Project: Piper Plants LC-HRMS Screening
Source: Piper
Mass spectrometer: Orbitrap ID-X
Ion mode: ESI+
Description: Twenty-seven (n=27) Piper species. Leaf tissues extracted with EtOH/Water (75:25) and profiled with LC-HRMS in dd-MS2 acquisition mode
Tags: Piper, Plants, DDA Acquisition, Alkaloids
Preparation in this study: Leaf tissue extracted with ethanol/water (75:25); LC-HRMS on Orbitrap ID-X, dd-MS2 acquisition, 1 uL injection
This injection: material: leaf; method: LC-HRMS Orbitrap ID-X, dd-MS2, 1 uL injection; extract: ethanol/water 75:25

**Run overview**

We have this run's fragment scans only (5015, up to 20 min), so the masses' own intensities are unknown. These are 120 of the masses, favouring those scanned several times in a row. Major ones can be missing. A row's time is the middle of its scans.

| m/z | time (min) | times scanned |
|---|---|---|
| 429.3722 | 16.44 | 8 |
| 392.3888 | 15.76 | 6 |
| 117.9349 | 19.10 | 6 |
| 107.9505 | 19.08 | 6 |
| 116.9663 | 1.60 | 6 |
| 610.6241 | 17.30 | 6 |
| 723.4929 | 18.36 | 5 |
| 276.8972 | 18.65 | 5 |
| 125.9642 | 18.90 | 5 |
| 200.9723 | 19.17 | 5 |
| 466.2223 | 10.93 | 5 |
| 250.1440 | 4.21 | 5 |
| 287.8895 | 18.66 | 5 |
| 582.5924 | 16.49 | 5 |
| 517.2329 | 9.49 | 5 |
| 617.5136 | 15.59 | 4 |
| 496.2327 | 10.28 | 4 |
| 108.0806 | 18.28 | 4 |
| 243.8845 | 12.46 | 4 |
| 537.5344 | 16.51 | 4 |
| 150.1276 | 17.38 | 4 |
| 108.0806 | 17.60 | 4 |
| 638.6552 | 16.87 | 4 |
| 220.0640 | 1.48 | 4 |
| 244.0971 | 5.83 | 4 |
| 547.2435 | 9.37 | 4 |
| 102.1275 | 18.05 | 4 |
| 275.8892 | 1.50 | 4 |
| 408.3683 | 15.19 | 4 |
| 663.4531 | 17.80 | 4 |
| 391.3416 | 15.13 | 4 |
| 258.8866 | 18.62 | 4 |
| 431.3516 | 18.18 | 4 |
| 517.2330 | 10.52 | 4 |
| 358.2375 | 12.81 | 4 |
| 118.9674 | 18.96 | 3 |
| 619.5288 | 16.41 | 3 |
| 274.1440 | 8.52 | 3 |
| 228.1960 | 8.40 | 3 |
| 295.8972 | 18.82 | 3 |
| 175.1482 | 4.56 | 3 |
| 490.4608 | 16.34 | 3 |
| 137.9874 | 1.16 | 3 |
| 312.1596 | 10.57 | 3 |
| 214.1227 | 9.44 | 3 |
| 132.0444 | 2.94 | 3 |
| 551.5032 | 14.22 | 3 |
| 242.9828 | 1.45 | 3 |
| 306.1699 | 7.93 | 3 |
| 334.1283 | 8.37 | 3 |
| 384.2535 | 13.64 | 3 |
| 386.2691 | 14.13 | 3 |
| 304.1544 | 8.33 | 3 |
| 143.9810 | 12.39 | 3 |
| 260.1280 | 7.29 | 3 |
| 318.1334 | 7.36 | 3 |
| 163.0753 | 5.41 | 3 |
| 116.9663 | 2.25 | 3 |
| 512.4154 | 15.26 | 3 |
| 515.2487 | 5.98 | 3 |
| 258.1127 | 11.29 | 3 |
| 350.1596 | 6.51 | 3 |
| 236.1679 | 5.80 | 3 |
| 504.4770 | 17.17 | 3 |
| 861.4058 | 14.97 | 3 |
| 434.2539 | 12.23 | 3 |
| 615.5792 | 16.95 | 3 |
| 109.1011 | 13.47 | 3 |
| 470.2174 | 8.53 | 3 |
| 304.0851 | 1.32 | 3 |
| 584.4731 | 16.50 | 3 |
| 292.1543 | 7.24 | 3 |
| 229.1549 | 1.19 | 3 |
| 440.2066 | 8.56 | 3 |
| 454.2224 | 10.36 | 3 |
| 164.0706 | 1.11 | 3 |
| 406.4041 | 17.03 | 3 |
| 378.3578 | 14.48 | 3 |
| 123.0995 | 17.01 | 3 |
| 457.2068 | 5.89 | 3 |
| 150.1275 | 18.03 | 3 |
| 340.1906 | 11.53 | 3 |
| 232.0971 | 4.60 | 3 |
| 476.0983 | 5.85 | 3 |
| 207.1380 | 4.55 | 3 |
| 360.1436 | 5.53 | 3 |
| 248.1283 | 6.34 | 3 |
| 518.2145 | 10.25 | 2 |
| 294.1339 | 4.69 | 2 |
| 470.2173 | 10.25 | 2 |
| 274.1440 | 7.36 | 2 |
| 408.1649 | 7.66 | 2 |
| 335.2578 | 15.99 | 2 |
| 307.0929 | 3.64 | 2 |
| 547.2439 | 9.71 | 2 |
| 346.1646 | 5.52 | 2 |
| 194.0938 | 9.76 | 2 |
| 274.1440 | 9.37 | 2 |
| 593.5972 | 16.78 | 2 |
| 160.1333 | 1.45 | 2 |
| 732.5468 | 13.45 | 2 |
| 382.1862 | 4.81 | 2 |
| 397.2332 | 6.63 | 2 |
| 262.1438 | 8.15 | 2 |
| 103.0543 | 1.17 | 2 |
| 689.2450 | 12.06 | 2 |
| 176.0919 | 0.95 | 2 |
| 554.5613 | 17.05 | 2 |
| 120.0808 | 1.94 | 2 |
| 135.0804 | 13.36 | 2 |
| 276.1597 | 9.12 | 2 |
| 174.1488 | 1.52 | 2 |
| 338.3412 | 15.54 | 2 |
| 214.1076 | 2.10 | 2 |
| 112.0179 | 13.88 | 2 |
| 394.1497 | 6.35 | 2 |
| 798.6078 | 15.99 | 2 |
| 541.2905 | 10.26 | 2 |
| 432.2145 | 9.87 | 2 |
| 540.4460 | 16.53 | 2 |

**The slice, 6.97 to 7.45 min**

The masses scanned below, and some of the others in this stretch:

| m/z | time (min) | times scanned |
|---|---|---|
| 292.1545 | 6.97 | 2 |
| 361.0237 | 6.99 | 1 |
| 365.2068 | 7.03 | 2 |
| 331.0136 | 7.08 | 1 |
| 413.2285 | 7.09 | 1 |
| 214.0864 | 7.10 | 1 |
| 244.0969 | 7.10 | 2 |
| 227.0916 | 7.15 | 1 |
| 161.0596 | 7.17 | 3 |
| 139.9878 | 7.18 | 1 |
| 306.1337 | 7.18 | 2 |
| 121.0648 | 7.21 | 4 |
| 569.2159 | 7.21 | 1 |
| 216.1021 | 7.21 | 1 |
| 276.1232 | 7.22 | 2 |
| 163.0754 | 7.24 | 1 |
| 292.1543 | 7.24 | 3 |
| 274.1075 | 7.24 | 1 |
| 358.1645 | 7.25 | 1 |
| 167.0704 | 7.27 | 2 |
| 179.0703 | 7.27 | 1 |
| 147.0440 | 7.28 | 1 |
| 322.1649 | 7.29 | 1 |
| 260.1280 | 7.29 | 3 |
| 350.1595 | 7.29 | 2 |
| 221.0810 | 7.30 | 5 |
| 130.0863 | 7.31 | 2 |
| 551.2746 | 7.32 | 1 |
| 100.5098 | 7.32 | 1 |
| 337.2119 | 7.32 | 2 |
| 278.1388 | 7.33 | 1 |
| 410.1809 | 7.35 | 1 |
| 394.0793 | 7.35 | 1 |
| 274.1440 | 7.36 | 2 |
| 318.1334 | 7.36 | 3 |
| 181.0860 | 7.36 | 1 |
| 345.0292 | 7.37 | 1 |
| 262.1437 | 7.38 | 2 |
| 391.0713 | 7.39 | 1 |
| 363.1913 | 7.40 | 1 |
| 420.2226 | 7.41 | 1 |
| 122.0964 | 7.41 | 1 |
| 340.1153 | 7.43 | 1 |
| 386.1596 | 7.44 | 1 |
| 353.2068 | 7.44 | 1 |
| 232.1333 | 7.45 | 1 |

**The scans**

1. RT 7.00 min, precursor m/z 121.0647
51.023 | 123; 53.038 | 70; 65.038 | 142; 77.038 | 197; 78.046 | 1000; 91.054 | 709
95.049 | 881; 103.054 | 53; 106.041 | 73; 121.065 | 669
Composition C8H9O+; not identified further.
Peak assignments: m/z 51.023 C4H3+; m/z 53.038 C4H5+; m/z 65.038 C5H5+; m/z 77.038 C6H5+; m/z 78.046 C6H6+•; m/z 91.054 C7H7+; m/z 95.049 C6H7O+; m/z 103.054 C8H7+; m/z 121.065 C8H9O+ (precursor)

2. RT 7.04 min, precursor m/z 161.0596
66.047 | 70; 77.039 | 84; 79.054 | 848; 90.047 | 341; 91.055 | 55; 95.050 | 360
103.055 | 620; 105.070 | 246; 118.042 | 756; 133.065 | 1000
Composition C10H9O2+; not identified further. May be an in-source fragment.
Peak assignments: m/z 77.039 C6H5+; m/z 79.054 C6H7+; m/z 90.047 C7H6+•; m/z 91.055 C7H7+; m/z 95.050 C6H7O+; m/z 103.055 C8H7+; m/z 105.070 C8H9+; m/z 118.042 C8H6O+•; m/z 133.065 C9H9O+

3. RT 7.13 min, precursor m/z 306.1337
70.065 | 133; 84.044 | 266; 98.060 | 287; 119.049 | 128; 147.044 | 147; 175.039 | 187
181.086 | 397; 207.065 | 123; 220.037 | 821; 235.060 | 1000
C16H20NO5+; most likely C16H19NO5 as [M+H]+. No structure assigned.
Peak assignments: m/z 70.065 C4H8N+; m/z 84.044 C4H6NO+; m/z 98.060 C5H8NO+; m/z 119.049 C8H7O+; m/z 147.044 C9H7O2+; m/z 175.039 C10H7O3+; m/z 181.086 C10H13O3+; m/z 207.065 C11H11O4+; m/z 220.037 C11H8O5+•; m/z 235.060 C12H11O5+
Ranked candidates for C16H19NO5 [M+H]+: 1-[3-(3,4,5-trimethoxyphenyl)propanoyl]-2H-pyrrol-5-one, COc1cc(CCC(=O)N2CC=CC2=O)cc(OC)c1OC, p=0.14; something else, p=0.86

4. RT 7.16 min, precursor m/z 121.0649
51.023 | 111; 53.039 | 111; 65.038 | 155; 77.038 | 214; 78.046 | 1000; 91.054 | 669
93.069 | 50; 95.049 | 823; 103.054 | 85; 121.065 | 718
Composition C8H9O+; not identified further.
Peak assignments: m/z 51.023 C4H3+; m/z 53.039 C4H5+; m/z 65.038 C5H5+; m/z 77.038 C6H5+; m/z 78.046 C6H6+•; m/z 91.054 C7H7+; m/z 93.069 C7H9+; m/z 95.049 C6H7O+; m/z 103.054 C8H7+; m/z 121.065 C8H9O+ (precursor)

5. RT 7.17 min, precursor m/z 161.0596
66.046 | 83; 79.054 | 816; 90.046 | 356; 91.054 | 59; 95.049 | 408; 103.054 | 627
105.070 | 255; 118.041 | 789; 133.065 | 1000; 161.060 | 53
Composition C10H9O2+; not identified further.
Peak assignments: m/z 79.054 C6H7+; m/z 90.046 C7H6+•; m/z 91.054 C7H7+; m/z 95.049 C6H7O+; m/z 103.054 C8H7+; m/z 105.070 C8H9+; m/z 118.041 C8H6O+•; m/z 133.065 C9H9O+; m/z 161.060 C10H9O2+ (precursor)

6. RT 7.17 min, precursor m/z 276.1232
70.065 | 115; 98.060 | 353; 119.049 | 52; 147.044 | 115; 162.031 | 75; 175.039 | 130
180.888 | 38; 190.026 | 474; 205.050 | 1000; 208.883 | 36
C15H18NO4+; most likely C15H17NO4 as [M+H]+. No structure assigned.
Peak assignments: m/z 70.065 C4H8N+; m/z 98.060 C5H8NO+; m/z 119.049 C8H7O+; m/z 147.044 C9H7O2+; m/z 175.039 C10H7O3+; m/z 190.026 C10H6O4+•; m/z 205.050 C11H9O4+
Ranked candidates for C15H17NO4 [M+H]+: COc1cc2c(cc1C=CC(=O)N1CCCC1)OCO2, p=0.49; COc1cc(C=CC(=O)N2CCCC2)cc2c1OCO2, p=0.05; something else, p=0.46

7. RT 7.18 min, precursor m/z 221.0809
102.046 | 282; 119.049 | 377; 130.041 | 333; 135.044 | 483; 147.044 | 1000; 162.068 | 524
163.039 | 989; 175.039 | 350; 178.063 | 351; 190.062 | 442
Composition C12H13O4+; not identified further. Likely class: Cinnamic acids and derivatives.
Peak assignments: m/z 102.046 C8H6+•; m/z 119.049 C8H7O+; m/z 130.041 C9H6O+•; m/z 135.044 C8H7O2+; m/z 147.044 C9H7O2+; m/z 162.068 C10H10O2+•; m/z 163.039 C9H7O3+; m/z 175.039 C10H7O3+; m/z 178.063 C10H10O3+•; m/z 190.062 C11H10O3+•

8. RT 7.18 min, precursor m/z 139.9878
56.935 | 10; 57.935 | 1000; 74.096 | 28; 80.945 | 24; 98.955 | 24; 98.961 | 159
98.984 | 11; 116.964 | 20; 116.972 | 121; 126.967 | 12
Likely inorganic or metal-containing ion.

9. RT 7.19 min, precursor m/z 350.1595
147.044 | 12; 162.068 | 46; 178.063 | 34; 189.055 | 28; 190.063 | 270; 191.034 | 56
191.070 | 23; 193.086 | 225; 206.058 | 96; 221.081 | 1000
Composition C18H24NO6+; not identified further.
Peak assignments: m/z 190.063 C11H10O3+•; m/z 191.034 C10H7O4+; m/z 193.086 C11H13O3+; m/z 221.081 C12H13O4+

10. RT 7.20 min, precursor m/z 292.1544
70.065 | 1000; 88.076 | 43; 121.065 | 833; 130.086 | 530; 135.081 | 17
Composition C16H22NO4+; not identified further. Likely class: Phenol ethers.
Peak assignments: m/z 70.065 C4H8N+; m/z 88.076 C4H10NO+; m/z 121.065 C8H9O+; m/z 130.086 C6H12NO2+

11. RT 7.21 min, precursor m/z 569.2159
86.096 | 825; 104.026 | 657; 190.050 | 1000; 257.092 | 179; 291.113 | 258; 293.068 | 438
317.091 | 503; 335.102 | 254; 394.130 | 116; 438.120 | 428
Fragments with one fitting formula: 86.096 C5H12N+.

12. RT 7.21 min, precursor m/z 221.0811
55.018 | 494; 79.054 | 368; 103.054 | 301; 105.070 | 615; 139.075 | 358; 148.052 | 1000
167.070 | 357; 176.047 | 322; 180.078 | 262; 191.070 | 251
Composition C12H13O4+; not identified further.
Peak assignments: m/z 55.018 C3H3O+; m/z 79.054 C6H7+; m/z 103.054 C8H7+; m/z 105.070 C8H9+; m/z 139.075 C8H11O2+; m/z 148.052 C9H8O2+•; m/z 167.070 C9H11O3+; m/z 176.047 C10H8O3+•; m/z 180.078 C10H12O3+•; m/z 191.070 C11H11O3+

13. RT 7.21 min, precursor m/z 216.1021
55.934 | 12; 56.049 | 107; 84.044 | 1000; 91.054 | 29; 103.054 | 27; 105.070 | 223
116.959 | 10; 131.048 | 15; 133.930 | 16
C13H14NO2+; most likely C13H13NO2 as [M+H]+. No structure assigned.
Peak assignments: m/z 56.049 C3H6N+; m/z 84.044 C4H6NO+; m/z 105.070 C8H9+

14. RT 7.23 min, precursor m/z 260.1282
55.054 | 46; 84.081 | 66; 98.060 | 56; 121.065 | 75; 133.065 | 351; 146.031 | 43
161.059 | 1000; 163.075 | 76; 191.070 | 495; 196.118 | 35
Composition C15H18NO3+; not identified further.
Peak assignments: m/z 55.054 C4H7+; m/z 84.081 C5H10N+; m/z 98.060 C5H8NO+; m/z 121.065 C8H9O+; m/z 133.065 C9H9O+; m/z 161.059 C10H9O2+; m/z 163.075 C10H11O2+; m/z 191.070 C11H11O3+

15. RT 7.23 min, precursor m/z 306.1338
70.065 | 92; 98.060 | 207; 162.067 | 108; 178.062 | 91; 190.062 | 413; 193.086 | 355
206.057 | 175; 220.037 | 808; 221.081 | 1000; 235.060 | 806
[M+H]+ of C16H19NO5; a weak lead is COc1cc(C=CC(=O)N2CCCC2=O)cc(OC)c1OC or something close to it. Likely class: Cinnamic acids and derivatives.
Peak assignments: m/z 70.065 C4H8N+; m/z 98.060 C5H8NO+; m/z 162.067 C10H10O2+•; m/z 190.062 C11H10O3+•; m/z 193.086 C11H13O3+; m/z 206.057 C11H10O4+•; m/z 220.037 C11H8O5+•; m/z 221.081 C12H13O4+; m/z 235.060 C12H11O5+
Ranked candidates for C16H19NO5 [M+H]+: COc1cc(C=CC(=O)N2CCCC2=O)cc(OC)c1OC, p=0.27; something else, p=0.73

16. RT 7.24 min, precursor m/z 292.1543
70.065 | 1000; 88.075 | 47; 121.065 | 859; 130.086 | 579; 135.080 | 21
Composition C16H22NO4+; not identified further. Likely class: Phenol ethers.
Peak assignments: m/z 70.065 C4H8N+; m/z 88.075 C4H10NO+; m/z 121.065 C8H9O+; m/z 130.086 C6H12NO2+

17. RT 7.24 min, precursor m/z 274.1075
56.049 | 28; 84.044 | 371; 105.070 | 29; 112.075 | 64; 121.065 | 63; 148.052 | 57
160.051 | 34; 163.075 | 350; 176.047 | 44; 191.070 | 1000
C15H16NO4+; most likely C15H15NO4 as [M+H]+. No structure assigned.
Peak assignments: m/z 84.044 C4H6NO+; m/z 112.075 C6H10NO+; m/z 121.065 C8H9O+; m/z 163.075 C10H11O2+; m/z 191.070 C11H11O3+

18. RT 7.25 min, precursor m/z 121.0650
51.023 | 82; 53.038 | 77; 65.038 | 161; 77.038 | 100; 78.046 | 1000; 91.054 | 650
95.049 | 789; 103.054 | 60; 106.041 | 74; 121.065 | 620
Composition C8H9O+; not identified further.
Peak assignments: m/z 51.023 C4H3+; m/z 53.038 C4H5+; m/z 65.038 C5H5+; m/z 77.038 C6H5+; m/z 78.046 C6H6+•; m/z 91.054 C7H7+; m/z 95.049 C6H7O+; m/z 103.054 C8H7+; m/z 121.065 C8H9O+ (precursor)

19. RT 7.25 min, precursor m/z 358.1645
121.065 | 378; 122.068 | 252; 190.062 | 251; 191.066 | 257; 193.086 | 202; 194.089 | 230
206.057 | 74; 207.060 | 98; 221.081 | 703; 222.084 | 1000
Composition C20H24NO5+; not identified further. Much of the strong signal is not assigned to this ion.

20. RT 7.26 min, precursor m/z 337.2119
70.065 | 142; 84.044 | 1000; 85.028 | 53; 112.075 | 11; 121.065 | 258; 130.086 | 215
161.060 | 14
Ion formula probably C18H29N2O4+.
Peak assignments: m/z 70.065 C4H8N+; m/z 84.044 C4H6NO+; m/z 85.028 C4H5O2+; m/z 121.065 C8H9O+; m/z 130.086 C6H12NO2+

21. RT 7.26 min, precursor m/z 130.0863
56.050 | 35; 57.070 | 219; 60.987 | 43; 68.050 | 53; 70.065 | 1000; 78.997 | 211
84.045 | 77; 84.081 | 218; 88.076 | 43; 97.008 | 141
Composition C6H12NO2+; not identified further. May be an in-source fragment.
Peak assignments: m/z 57.070 C4H9+; m/z 68.050 C4H6N+; m/z 70.065 C4H8N+; m/z 84.045 C4H6NO+; m/z 84.081 C5H10N+; m/z 88.076 C4H10NO+

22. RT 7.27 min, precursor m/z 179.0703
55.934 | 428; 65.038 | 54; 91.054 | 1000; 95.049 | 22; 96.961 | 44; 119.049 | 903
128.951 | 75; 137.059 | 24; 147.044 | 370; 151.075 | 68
Composition C10H11O3+; not identified further.
Peak assignments: m/z 65.038 C5H5+; m/z 91.054 C7H7+; m/z 119.049 C8H7O+; m/z 147.044 C9H7O2+; m/z 151.075 C9H11O2+
Ranked candidates for C10H10O3 [M+H]+: Coniferyl aldehyde, COc1cc(C=CC=O)ccc1O, p=0.06; CC=CC1=CC(=O)C(OC)=CC1=O (in silico), p=0.05; something else, p=0.89

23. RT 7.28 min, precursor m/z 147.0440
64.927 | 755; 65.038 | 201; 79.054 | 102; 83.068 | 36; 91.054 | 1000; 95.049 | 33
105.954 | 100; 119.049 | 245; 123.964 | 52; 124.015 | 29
Composition C9H7O2+; not identified further.
Peak assignments: m/z 65.038 C5H5+; m/z 91.054 C7H7+; m/z 119.049 C8H7O+

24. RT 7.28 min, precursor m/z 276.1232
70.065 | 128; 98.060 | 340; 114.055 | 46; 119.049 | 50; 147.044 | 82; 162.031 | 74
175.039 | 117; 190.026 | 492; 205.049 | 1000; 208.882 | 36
C15H18NO4+; most likely C15H17NO4 as [M+H]+. No structure assigned.
Peak assignments: m/z 70.065 C4H8N+; m/z 98.060 C5H8NO+; m/z 114.055 C5H8NO2+; m/z 119.049 C8H7O+; m/z 147.044 C9H7O2+; m/z 175.039 C10H7O3+; m/z 190.026 C10H6O4+•; m/z 205.049 C11H9O4+
Ranked candidates for C15H17NO4 [M+H]+: COc1cc2c(cc1C=CC(=O)N1CCCC1)OCO2, p=0.49; COc1cc(C=CC(=O)N2CCCC2)cc2c1OCO2, p=0.05; something else, p=0.46

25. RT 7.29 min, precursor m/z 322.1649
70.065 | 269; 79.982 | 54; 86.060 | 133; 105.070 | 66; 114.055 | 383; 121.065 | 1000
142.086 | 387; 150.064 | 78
Composition C17H24NO5+; not identified further.
Peak assignments: m/z 70.065 C4H8N+; m/z 86.060 C4H8NO+; m/z 105.070 C8H9+; m/z 114.055 C5H8NO2+; m/z 121.065 C8H9O+; m/z 142.086 C7H12NO2+

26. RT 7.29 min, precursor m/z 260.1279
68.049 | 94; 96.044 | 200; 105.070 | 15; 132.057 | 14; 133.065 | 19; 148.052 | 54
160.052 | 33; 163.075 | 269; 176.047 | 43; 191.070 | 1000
C15H18NO3+; most likely C15H17NO3 as [M+H]+. No structure assigned. Likely class: Cinnamic acids and derivatives.
Peak assignments: m/z 68.049 C4H6N+; m/z 96.044 C5H6NO+; m/z 163.075 C10H11O2+; m/z 191.070 C11H11O3+
Ranked candidates for C15H17NO3 [M+H]+: COc1ccc(C=CC(=O)N2CC=CC2)cc1OC (in silico), p=0.12; something else, p=0.88

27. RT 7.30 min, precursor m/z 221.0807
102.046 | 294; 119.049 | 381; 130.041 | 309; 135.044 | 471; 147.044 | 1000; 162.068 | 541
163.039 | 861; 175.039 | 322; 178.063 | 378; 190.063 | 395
Composition C12H13O4+; not identified further. Likely class: Cinnamic acids and derivatives.
Peak assignments: m/z 102.046 C8H6+•; m/z 119.049 C8H7O+; m/z 130.041 C9H6O+•; m/z 135.044 C8H7O2+; m/z 147.044 C9H7O2+; m/z 162.068 C10H10O2+•; m/z 163.039 C9H7O3+; m/z 175.039 C10H7O3+; m/z 178.063 C10H10O3+•; m/z 190.063 C11H10O3+•

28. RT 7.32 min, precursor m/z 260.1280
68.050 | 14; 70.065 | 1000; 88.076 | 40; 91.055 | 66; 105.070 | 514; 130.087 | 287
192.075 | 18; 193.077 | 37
Composition C15H18NO3+; not identified further.
Peak assignments: m/z 70.065 C4H8N+; m/z 88.076 C4H10NO+; m/z 91.055 C7H7+; m/z 105.070 C8H9+

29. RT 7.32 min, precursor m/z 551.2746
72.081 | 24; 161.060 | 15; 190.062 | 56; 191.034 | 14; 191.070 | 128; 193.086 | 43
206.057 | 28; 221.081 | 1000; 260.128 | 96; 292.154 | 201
Formula candidates: C31H39N2O7+ 0.29.

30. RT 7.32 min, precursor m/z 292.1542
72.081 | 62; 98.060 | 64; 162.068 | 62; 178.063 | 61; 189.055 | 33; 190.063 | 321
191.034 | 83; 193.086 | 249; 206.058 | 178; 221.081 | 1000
Composition C16H22NO4+; not identified further. Likely class: Cinnamic acids and derivatives.
Peak assignments: m/z 72.081 C4H10N+; m/z 98.060 C5H8NO+; m/z 190.063 C11H10O3+•; m/z 191.034 C10H7O4+; m/z 193.086 C11H13O3+; m/z 206.058 C11H10O4+•; m/z 221.081 C12H13O4+

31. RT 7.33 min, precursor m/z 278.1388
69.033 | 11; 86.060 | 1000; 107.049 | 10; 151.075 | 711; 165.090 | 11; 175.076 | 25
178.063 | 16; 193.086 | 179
Composition C15H20NO4+; not identified further.
Peak assignments: m/z 86.060 C4H8NO+; m/z 151.075 C9H11O2+; m/z 193.086 C11H13O3+

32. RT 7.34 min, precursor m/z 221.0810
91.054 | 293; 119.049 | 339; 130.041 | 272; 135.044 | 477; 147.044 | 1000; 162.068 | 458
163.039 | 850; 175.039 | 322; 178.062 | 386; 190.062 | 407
Composition C12H13O4+; not identified further. Likely class: Cinnamic acids and derivatives.
Peak assignments: m/z 91.054 C7H7+; m/z 119.049 C8H7O+; m/z 130.041 C9H6O+•; m/z 135.044 C8H7O2+; m/z 147.044 C9H7O2+; m/z 162.068 C10H10O2+•; m/z 163.039 C9H7O3+; m/z 175.039 C10H7O3+; m/z 178.062 C10H10O3+•; m/z 190.062 C11H10O3+•

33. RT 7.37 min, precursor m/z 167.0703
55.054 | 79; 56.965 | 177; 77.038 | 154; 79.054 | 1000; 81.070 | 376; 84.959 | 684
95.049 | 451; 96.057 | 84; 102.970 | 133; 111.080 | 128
C9H11O3+; most likely C9H10O3 as [M+H]+. No structure assigned.
Peak assignments: m/z 55.054 C4H7+; m/z 77.038 C6H5+; m/z 79.054 C6H7+; m/z 81.070 C6H9+; m/z 95.049 C6H7O+; m/z 111.080 C7H11O+
Ranked candidates for C9H10O3 [M+H]+: 2,3-Dimethoxybenzaldehyde, COc1cccc(C=O)c1OC, p=0.25; 2,4-Dimethoxybenzaldehyde, COc1ccc(C=O)c(OC)c1, p=0.10; something else, p=0.65

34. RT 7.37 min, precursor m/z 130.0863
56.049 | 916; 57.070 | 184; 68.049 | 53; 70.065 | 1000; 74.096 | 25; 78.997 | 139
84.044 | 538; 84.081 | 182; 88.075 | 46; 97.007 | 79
Composition C6H12NO2+; not identified further. Another ion of the same compound would help confirm this.
Peak assignments: m/z 56.049 C3H6N+; m/z 57.070 C4H9+; m/z 68.049 C4H6N+; m/z 70.065 C4H8N+; m/z 84.044 C4H6NO+; m/z 84.081 C5H10N+; m/z 88.075 C4H10NO+

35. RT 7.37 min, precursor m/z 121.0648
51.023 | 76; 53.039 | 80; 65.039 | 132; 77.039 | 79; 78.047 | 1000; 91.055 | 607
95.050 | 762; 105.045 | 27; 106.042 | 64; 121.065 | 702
Composition C8H9O+; not identified further.
Peak assignments: m/z 51.023 C4H3+; m/z 53.039 C4H5+; m/z 65.039 C5H5+; m/z 77.039 C6H5+; m/z 78.047 C6H6+•; m/z 91.055 C7H7+; m/z 95.050 C6H7O+; m/z 121.065 C8H9O+ (precursor)

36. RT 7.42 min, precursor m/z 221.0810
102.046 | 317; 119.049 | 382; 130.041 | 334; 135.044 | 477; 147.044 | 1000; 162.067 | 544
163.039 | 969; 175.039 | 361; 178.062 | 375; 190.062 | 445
Composition C12H13O4+; not identified further. Likely class: Cinnamic acids and derivatives. May be an in-source fragment.
Peak assignments: m/z 102.046 C8H6+•; m/z 119.049 C8H7O+; m/z 130.041 C9H6O+•; m/z 135.044 C8H7O2+; m/z 147.044 C9H7O2+; m/z 162.067 C10H10O2+•; m/z 163.039 C9H7O3+; m/z 175.039 C10H7O3+; m/z 178.062 C10H10O3+•; m/z 190.062 C11H10O3+•

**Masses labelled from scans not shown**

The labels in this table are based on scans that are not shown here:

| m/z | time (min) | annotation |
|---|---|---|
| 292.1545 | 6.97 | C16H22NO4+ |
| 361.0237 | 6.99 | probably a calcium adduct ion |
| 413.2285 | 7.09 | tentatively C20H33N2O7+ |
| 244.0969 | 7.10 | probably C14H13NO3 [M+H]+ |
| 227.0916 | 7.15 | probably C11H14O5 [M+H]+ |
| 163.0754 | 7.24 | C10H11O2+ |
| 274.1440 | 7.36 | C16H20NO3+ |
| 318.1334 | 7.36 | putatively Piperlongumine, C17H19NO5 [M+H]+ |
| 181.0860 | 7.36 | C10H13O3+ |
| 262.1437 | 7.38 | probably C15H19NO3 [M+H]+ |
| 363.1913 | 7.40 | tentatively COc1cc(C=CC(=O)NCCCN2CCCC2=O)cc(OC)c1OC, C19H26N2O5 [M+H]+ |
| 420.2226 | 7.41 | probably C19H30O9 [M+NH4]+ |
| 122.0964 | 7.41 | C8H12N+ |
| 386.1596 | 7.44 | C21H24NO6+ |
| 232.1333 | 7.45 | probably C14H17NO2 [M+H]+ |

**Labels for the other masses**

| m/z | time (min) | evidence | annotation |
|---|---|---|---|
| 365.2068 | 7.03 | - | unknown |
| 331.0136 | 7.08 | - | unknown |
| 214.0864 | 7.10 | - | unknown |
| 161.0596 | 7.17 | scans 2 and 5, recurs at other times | C10H9O2+ (perhaps background, or a peak's tail) |
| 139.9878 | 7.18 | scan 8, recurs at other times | probably an inorganic or metal-containing ion (perhaps background, or a peak's tail) |
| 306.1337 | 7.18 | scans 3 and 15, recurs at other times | tentatively COc1cc(C=CC(=O)N2CCCC2=O)cc(OC)c1OC or an isomer, C16H19NO5 [M+H]+ (perhaps background, or a peak's tail) |
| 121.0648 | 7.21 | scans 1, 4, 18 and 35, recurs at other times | C8H9O+ (perhaps background, or a peak's tail) |
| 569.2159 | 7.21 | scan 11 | unknown |
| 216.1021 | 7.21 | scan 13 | probably C13H13NO2 [M+H]+ |
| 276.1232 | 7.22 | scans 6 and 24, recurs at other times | probably C15H17NO4 [M+H]+ (perhaps background, or a peak's tail) |
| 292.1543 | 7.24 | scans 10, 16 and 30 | C16H22NO4+ |
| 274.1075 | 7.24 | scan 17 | probably C15H15NO4 [M+H]+ |
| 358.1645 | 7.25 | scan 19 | probably C20H24NO5+ (the spectrum may be mixed) |
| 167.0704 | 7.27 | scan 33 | probably C9H10O3 [M+H]+ |
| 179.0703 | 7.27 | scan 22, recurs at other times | C10H11O3+ (perhaps background, or a peak's tail) |
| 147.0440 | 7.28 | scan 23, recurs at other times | C9H7O2+ (perhaps background, or a peak's tail) |
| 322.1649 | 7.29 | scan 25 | C17H24NO5+ |
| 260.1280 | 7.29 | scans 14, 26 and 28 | probably C15H17NO3 [M+H]+ |
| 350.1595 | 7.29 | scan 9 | C18H24NO6+ |
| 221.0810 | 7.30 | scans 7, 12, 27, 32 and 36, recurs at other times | C12H13O4+ (perhaps background, or a peak's tail) |
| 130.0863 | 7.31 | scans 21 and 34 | C6H12NO2+ |
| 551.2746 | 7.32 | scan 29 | unknown |
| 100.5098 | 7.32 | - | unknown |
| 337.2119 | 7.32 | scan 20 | tentatively C18H29N2O4+ |
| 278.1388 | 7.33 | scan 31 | C15H20NO4+ |
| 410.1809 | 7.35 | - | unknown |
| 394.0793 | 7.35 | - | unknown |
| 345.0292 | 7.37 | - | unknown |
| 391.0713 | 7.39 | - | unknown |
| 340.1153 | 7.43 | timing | probably [M+Na]+ of the molecule that gives 318.1334 (putatively Piperlongumine) |
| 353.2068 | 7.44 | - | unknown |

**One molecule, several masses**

- At 7.36 min, 2 masses probably come from one molecule, putatively Piperlongumine (C17H19NO5): 318.1334 [M+H]+ and 340.1153 [M+Na]+.